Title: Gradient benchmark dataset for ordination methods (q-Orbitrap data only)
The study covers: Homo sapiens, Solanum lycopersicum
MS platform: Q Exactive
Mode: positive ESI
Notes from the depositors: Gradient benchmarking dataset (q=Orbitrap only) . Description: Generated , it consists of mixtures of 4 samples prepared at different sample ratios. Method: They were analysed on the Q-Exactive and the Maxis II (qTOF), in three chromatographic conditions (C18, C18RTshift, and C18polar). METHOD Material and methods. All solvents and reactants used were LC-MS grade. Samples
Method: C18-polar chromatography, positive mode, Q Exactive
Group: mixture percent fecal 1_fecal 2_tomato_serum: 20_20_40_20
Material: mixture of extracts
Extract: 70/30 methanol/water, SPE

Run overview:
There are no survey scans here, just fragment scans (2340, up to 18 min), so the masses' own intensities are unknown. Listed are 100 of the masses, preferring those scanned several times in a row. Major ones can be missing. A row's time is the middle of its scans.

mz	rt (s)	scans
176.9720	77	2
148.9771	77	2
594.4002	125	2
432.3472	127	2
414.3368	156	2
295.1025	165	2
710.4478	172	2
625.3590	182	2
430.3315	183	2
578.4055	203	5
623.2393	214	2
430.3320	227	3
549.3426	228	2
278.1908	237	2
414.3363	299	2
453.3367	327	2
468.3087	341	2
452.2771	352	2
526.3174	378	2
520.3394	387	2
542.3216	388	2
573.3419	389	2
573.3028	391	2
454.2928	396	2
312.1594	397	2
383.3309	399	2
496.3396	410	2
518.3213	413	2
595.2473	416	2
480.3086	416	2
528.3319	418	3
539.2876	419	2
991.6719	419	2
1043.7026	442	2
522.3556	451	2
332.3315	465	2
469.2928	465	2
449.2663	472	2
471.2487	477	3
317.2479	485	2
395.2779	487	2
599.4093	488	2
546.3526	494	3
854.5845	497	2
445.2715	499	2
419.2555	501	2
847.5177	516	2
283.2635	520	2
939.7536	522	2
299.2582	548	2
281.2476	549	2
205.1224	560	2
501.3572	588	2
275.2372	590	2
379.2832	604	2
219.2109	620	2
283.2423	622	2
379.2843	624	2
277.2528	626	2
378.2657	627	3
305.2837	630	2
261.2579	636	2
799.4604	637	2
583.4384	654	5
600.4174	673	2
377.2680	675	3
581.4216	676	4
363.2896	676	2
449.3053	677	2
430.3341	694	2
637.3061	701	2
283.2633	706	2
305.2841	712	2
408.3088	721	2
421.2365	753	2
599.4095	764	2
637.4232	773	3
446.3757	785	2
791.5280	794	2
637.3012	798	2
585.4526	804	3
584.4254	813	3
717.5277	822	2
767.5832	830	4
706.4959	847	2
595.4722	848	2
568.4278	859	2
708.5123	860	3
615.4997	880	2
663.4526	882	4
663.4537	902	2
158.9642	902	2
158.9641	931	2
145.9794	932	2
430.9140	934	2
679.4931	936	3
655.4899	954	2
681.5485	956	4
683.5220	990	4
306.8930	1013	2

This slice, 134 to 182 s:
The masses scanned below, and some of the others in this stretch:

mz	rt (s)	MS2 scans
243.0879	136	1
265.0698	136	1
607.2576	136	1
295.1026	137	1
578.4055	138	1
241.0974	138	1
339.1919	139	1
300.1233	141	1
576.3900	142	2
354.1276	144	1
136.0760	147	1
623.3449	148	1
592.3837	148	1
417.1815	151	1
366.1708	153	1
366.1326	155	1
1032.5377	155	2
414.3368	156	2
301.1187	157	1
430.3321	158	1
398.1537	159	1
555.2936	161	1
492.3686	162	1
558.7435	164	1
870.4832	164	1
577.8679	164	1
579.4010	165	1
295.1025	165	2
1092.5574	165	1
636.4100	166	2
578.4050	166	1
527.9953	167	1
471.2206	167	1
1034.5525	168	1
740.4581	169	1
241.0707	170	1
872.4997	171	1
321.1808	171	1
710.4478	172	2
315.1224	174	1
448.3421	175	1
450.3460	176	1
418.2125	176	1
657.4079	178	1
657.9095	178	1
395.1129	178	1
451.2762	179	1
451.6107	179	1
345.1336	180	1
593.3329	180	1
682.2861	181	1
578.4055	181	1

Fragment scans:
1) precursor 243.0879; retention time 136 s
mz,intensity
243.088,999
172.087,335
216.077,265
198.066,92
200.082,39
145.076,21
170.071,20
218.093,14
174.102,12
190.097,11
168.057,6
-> Level 2: lumichrome | C12H10N4O2 | [M+H]+ | c1c(C)c(C)cc2nc3c(=O)[nH]c(=O)[nH]c3nc12. Compound class: Organoheterocyclic compounds / Pteridines and derivatives.
Assigned peaks: 145.076: C9H9N2+; 170.071: C10H8N3+; 172.087: C10H10N3+; 198.066: C11H8N3O+; 200.082: C11H10N3O+; 216.077: C11H10N3O2+; 243.088: C12H11N4O2+ precursor

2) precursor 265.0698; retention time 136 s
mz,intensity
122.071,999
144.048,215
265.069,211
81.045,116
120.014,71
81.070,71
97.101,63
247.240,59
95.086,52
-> Elutes with scan 1, and the two masses fit one molecule, C12H10N4O2, as [M+H]+ there and [M+Na]+ here. [M+Na]+ of C12H10N4O2, probably lumichrome, Cc1cc2nc3[nH]c(=O)[nH]c(=O)c3nc2cc1C. (p = 0.88). Likely class: Pteridines and derivatives. This ion alone may not settle the call.
Assigned peaks: 81.045: C4H5N2+; 122.071: C6H8N3+; 265.069: C12H10N4NaO2+ precursor

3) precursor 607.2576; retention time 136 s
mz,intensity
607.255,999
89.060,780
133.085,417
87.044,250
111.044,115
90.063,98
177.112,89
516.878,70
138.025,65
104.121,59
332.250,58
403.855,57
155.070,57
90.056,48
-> Tentative formulas, best first: C25H44NaO15+ 0.81. The first would be C25H44O15 as [M+Na]+. If C25H44NaO15+: fragments: 177.112 C8H17O4+, 155.070 C8H11O3+, 133.085 C6H13O3+, 111.044 C6H7O2+, 89.060 C4H9O2+, 87.044 C4H7O2+. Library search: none.

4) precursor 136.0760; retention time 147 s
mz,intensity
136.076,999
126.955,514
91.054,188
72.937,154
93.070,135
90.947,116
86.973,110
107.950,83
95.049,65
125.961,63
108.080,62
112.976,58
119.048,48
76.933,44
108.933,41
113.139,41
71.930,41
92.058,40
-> Ion formula C8H10NO+; adduct and structure open. Possibly formed in the source.

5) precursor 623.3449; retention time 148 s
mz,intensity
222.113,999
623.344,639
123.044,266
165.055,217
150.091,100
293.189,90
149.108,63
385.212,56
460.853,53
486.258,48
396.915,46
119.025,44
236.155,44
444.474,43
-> Low-mass fragments fit 150.091 C9H12NO+, 149.108 C9H13N2+, 123.044 C7H7O2+. No confident formula. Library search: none.

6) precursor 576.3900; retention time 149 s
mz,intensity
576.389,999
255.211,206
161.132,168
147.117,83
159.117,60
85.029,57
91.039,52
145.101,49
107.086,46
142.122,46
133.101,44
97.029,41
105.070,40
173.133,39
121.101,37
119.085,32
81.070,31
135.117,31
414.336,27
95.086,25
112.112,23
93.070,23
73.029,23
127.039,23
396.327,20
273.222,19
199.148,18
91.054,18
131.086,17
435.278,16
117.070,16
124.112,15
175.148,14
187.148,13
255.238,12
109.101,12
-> Likely formula C33H53NO7 ([M+H]+, ion C33H54NO7+). (p = 0.90). Likely class: Steroids and steroid derivatives.
Assigned peaks: 73.029: C3H5O2+; 81.070: C6H9+; 85.029: C4H5O2+; 91.039: C3H7O3+; 91.054: C7H7+; 93.070: C7H9+; 95.086: C7H11+; 97.029: C5H5O2+; 105.070: C8H9+; 107.086: C8H11+; 109.101: C8H13+; 112.112: C7H14N+; 117.070: C9H9+; 119.085: C9H11+; 124.112: C8H14N+; 127.039: C6H7O3+; 131.086: C10H11+; 133.101: C10H13+; 142.122: C8H16NO+; 145.101: C11H13+; 147.117: C11H15+; 159.117: C12H15+; 161.132: C12H17+; 173.133: C13H17+; 175.148: C13H19+; 187.148: C14H19+; 199.148: C15H19+; 255.211: C19H27+; 273.222: C19H29O+; 396.327: C27H42NO+; 414.336: C27H44NO2+; 576.389: C33H54NO7+ precursor

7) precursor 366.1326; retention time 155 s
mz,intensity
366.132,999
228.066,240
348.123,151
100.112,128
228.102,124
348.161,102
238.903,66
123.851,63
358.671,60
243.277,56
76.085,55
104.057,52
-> Best ion formula, uncertain: C19H21NNaO5+. This ion alone may not settle the call.

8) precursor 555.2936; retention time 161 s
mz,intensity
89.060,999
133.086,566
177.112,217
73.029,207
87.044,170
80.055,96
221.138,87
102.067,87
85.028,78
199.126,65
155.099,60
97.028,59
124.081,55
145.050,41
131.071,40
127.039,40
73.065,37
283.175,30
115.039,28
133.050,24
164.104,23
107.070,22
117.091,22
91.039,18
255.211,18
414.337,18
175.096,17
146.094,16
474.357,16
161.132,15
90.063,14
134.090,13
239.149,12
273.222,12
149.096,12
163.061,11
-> Best ion formula, uncertain: C30H44NaO8+. (p = 0.52).
Assigned peaks: 73.029: C3H5O2+; 85.028: C4H5O2+; 87.044: C4H7O2+; 97.028: C5H5O2+; 145.050: C6H9O4+

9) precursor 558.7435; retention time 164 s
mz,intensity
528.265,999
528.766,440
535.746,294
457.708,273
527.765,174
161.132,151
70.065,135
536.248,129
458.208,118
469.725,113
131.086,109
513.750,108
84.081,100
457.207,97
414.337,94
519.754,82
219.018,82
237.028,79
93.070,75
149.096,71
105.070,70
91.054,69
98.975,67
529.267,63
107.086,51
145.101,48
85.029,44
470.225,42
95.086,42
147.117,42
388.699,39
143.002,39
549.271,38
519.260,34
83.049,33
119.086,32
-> Low-mass fragments fit 161.132 C12H17+, 149.096 C10H13O+, 131.086 C10H11+, 107.086 C8H11+, 105.070 C8H9+, 93.070 C7H9+, 91.054 C7H7+, 84.081 C5H10N+, 70.065 C4H8N+. No confident formula. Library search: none.

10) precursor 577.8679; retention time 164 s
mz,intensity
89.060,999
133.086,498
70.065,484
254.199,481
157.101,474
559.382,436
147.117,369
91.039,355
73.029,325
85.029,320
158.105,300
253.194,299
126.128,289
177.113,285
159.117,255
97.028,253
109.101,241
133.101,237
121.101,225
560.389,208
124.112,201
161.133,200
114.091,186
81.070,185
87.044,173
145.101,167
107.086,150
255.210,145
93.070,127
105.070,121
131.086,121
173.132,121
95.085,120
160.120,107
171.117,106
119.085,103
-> Low-mass fragments fit 173.132 C13H17+, 171.117 C13H15+, 161.133 C12H17+, 159.117 C12H15+, 157.101 C12H13+, 147.117 C11H15+, 145.101 C11H13+, 133.101 C10H13+, 133.086 C6H13O3+, 131.086 C10H11+, 126.128 C8H16N+, 124.112 C8H14N+, 119.085 C9H11+, 114.091 C6H12NO+, 109.101 C8H13+, 107.086 C8H11+, 105.070 C8H9+, 97.028 C5H5O2+, 95.085 C7H11+, 93.070 C7H9+, 91.039 C3H7O3+, 89.060 C4H9O2+, 87.044 C4H7O2+, 85.029 C4H5O2+, 81.070 C6H9+, 73.029 C3H5O2+, 70.065 C4H8N+. No confident formula. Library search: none.

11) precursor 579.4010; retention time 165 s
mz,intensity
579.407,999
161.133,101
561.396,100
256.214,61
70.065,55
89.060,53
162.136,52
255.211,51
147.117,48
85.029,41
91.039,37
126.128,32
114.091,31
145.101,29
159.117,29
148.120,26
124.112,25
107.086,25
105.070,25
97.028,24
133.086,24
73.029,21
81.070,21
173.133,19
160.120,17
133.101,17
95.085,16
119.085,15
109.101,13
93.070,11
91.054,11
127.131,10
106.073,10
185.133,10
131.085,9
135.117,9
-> Low-mass fragments fit 173.133 C13H17+, 161.133 C12H17+, 159.117 C12H15+, 147.117 C11H15+, 145.101 C11H13+, 133.101 C10H13+, 133.086 C6H13O3+, 131.085 C10H11+, 126.128 C8H16N+, 124.112 C8H14N+, 119.085 C9H11+, 114.091 C6H12NO+, 109.101 C8H13+, 107.086 C8H11+, 105.070 C8H9+, 97.028 C5H5O2+, 95.085 C7H11+, 93.070 C7H9+, 91.054 C7H7+, 91.039 C3H7O3+, 89.060 C4H9O2+, 85.029 C4H5O2+, 81.070 C6H9+, 73.029 C3H5O2+, 70.065 C4H8N+. No confident formula. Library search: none.

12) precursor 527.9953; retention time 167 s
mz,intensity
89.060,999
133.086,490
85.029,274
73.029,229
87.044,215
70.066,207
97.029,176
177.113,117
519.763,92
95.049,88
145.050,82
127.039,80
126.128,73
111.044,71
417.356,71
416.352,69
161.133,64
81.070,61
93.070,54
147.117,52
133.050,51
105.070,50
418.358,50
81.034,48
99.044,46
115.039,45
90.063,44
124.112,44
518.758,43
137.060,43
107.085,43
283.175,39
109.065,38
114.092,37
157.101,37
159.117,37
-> Low-mass fragments fit 161.133 C12H17+, 147.117 C11H15+, 145.050 C6H9O4+, 133.086 C6H13O3+, 133.050 C5H9O4+, 127.039 C6H7O3+, 126.128 C8H16N+, 111.044 C6H7O2+, 105.070 C8H9+, 97.029 C5H5O2+, 95.049 C6H7O+, 93.070 C7H9+, 89.060 C4H9O2+, 87.044 C4H7O2+, 85.029 C4H5O2+, 81.070 C6H9+, 73.029 C3H5O2+, 70.066 C4H8N+. No confident formula. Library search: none.

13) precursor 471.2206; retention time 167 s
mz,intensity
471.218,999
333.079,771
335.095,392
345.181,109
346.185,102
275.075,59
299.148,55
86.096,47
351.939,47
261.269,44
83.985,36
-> Likely formula C21H36O10 ([M+Na]+, ion C21H36NaO10+). (p = 0.87).
Assigned peaks: 299.148: C15H23O6+; 333.079: C11H18NaO10+; 335.095: C11H20NaO10+; 471.218: C21H36NaO10+ precursor

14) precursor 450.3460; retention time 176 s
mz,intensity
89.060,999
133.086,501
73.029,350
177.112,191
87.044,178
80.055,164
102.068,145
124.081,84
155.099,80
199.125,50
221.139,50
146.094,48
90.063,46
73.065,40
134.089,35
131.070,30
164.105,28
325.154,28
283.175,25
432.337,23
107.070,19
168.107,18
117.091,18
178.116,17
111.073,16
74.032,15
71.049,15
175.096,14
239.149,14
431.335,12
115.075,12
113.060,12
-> Low-mass fragments fit 133.086 C6H13O3+, 89.060 C4H9O2+, 87.044 C4H7O2+, 73.029 C3H5O2+. No confident formula. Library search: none.

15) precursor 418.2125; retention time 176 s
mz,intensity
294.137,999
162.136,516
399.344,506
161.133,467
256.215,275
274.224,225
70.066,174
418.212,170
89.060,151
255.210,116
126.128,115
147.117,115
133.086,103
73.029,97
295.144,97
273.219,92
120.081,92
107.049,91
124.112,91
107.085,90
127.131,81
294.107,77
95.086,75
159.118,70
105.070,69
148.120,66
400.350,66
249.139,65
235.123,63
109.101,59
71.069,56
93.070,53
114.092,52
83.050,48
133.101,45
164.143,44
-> Low-mass fragments fit 161.133 C12H17+, 147.117 C11H15+, 133.086 C6H13O3+, 126.128 C8H16N+, 124.112 C8H14N+, 120.081 C8H10N+, 114.092 C6H12NO+, 109.101 C8H13+, 107.085 C8H11+, 107.049 C7H7O+, 105.070 C8H9+, 95.086 C7H11+, 93.070 C7H9+, 89.060 C4H9O2+, 73.029 C3H5O2+, 70.066 C4H8N+. No confident formula. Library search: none.

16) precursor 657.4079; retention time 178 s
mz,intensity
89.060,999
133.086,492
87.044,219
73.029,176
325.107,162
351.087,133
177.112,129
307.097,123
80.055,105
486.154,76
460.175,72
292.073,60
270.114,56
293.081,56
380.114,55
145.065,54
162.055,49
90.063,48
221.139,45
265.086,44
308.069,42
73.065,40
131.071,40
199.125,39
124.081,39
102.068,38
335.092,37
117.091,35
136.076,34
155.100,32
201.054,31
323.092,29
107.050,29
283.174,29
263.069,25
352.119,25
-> Low-mass fragments fit 133.086 C6H13O3+, 89.060 C4H9O2+, 87.044 C4H7O2+, 73.029 C3H5O2+. No confident formula. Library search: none.

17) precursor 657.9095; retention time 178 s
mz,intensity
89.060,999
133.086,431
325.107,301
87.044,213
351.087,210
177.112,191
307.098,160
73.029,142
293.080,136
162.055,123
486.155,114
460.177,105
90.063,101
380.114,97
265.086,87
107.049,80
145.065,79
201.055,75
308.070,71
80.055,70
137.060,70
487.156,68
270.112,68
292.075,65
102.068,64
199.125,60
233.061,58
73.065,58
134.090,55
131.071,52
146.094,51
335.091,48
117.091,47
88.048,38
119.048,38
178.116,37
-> Low-mass fragments fit 133.086 C6H13O3+, 131.071 C6H11O3+, 107.049 C7H7O+, 89.060 C4H9O2+, 87.044 C4H7O2+, 73.065 C4H9O+, 73.029 C3H5O2+. No confident formula. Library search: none.

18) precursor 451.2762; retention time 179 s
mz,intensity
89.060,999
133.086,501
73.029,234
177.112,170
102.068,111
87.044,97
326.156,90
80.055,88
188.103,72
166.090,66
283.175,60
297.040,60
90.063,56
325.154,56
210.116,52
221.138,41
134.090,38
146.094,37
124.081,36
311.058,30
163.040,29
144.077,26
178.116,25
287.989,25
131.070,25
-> Low-mass fragments fit 133.086 C6H13O3+, 89.060 C4H9O2+, 87.044 C4H7O2+, 73.029 C3H5O2+. Tentative formulas, best first: C19H39N4O8+ 0.16. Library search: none.

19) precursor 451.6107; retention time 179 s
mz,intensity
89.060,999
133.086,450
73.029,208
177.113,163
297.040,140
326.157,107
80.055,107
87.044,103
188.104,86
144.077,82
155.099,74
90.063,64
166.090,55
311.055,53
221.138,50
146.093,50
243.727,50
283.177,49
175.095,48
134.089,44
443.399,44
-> Low-mass fragments fit 144.077 C5H10N3O2+, 133.086 C6H13O3+, 89.060 C4H9O2+, 87.044 C4H7O2+, 73.029 C3H5O2+. No confident formula. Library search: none.

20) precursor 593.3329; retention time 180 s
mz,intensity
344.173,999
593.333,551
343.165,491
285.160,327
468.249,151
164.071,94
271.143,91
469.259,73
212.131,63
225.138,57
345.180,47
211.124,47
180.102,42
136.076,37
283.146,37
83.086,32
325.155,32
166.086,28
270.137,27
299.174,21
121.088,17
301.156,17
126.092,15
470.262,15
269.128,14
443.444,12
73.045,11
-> Likely formula C33H44N4O6 ([M+H]+, ion C33H45N4O6+). (p = 0.74). Likely class: Tetrapyrroles and derivatives.
Assigned peaks: 164.071: C9H10NO2+; 180.102: C10H14NO2+; 211.124: C14H15N2+; 225.138: C15H17N2+; 285.160: C17H21N2O2+; 343.165: C19H23N2O4+; 344.173: C19H24N2O4+•; 345.180: C19H25N2O4+; 468.249: C26H34N3O5+; 469.259: C28H37O6+; 593.333: C33H45N4O6+ precursor
Chance of each structure for C33H44N4O6 [M+H]+: CCC1=C(C)C(CC2=NC(=Cc3[nH]c(CC4NC(=O)C(C)C4CC)c(C)c3CCC(=O)O)C(CCC(=O)O)=C2C)NC1=O (in silico): 0.17; something else: 0.83

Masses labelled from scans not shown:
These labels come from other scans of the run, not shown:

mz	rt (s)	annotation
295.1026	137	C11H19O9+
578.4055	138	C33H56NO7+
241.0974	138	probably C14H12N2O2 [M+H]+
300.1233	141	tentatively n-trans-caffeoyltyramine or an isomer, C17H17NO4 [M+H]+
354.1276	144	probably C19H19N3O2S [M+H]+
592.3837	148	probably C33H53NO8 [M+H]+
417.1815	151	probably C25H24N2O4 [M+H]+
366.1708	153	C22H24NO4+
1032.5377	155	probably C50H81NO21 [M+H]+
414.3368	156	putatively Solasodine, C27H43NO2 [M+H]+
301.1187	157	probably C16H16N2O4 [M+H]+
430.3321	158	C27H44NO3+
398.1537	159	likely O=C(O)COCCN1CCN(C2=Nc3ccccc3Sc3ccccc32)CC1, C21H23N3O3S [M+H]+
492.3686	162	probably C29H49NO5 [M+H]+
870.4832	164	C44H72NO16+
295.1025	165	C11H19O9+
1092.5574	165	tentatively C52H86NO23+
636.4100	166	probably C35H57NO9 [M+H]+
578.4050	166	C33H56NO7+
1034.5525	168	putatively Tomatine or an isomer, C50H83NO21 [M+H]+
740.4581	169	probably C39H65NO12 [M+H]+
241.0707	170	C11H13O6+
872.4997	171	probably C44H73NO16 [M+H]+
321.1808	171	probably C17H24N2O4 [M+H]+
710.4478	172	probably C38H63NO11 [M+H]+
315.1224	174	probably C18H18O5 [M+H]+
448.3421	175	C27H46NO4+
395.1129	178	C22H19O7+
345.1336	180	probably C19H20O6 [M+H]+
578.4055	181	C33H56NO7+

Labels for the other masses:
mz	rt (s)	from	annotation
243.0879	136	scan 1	putatively lumichrome, C12H10N4O2 [M+H]+
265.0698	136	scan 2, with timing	probably [M+Na]+ of the molecule that gives 243.0879 (putatively lumichrome)
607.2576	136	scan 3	no label
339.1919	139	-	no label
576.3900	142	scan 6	probably C33H53NO7 [M+H]+
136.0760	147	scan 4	probably C8H10NO+
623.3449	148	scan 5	no label
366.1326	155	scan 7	tentatively C19H21NNaO5+
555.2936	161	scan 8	tentatively C30H44NaO8+
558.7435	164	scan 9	no label
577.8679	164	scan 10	no label
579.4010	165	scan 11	no label
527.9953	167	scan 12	no label
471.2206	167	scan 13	probably C21H36O10 [M+Na]+
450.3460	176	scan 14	no label
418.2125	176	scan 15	no label
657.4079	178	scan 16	no label
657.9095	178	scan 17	no label
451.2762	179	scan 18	no label
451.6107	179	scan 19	no label
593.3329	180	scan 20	probably C33H44N4O6 [M+H]+
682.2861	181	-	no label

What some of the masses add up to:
- At 136 s, 2 masses probably come from one molecule, putatively lumichrome (C12H10N4O2): 243.0879 [M+H]+ and 265.0698 [M+Na]+.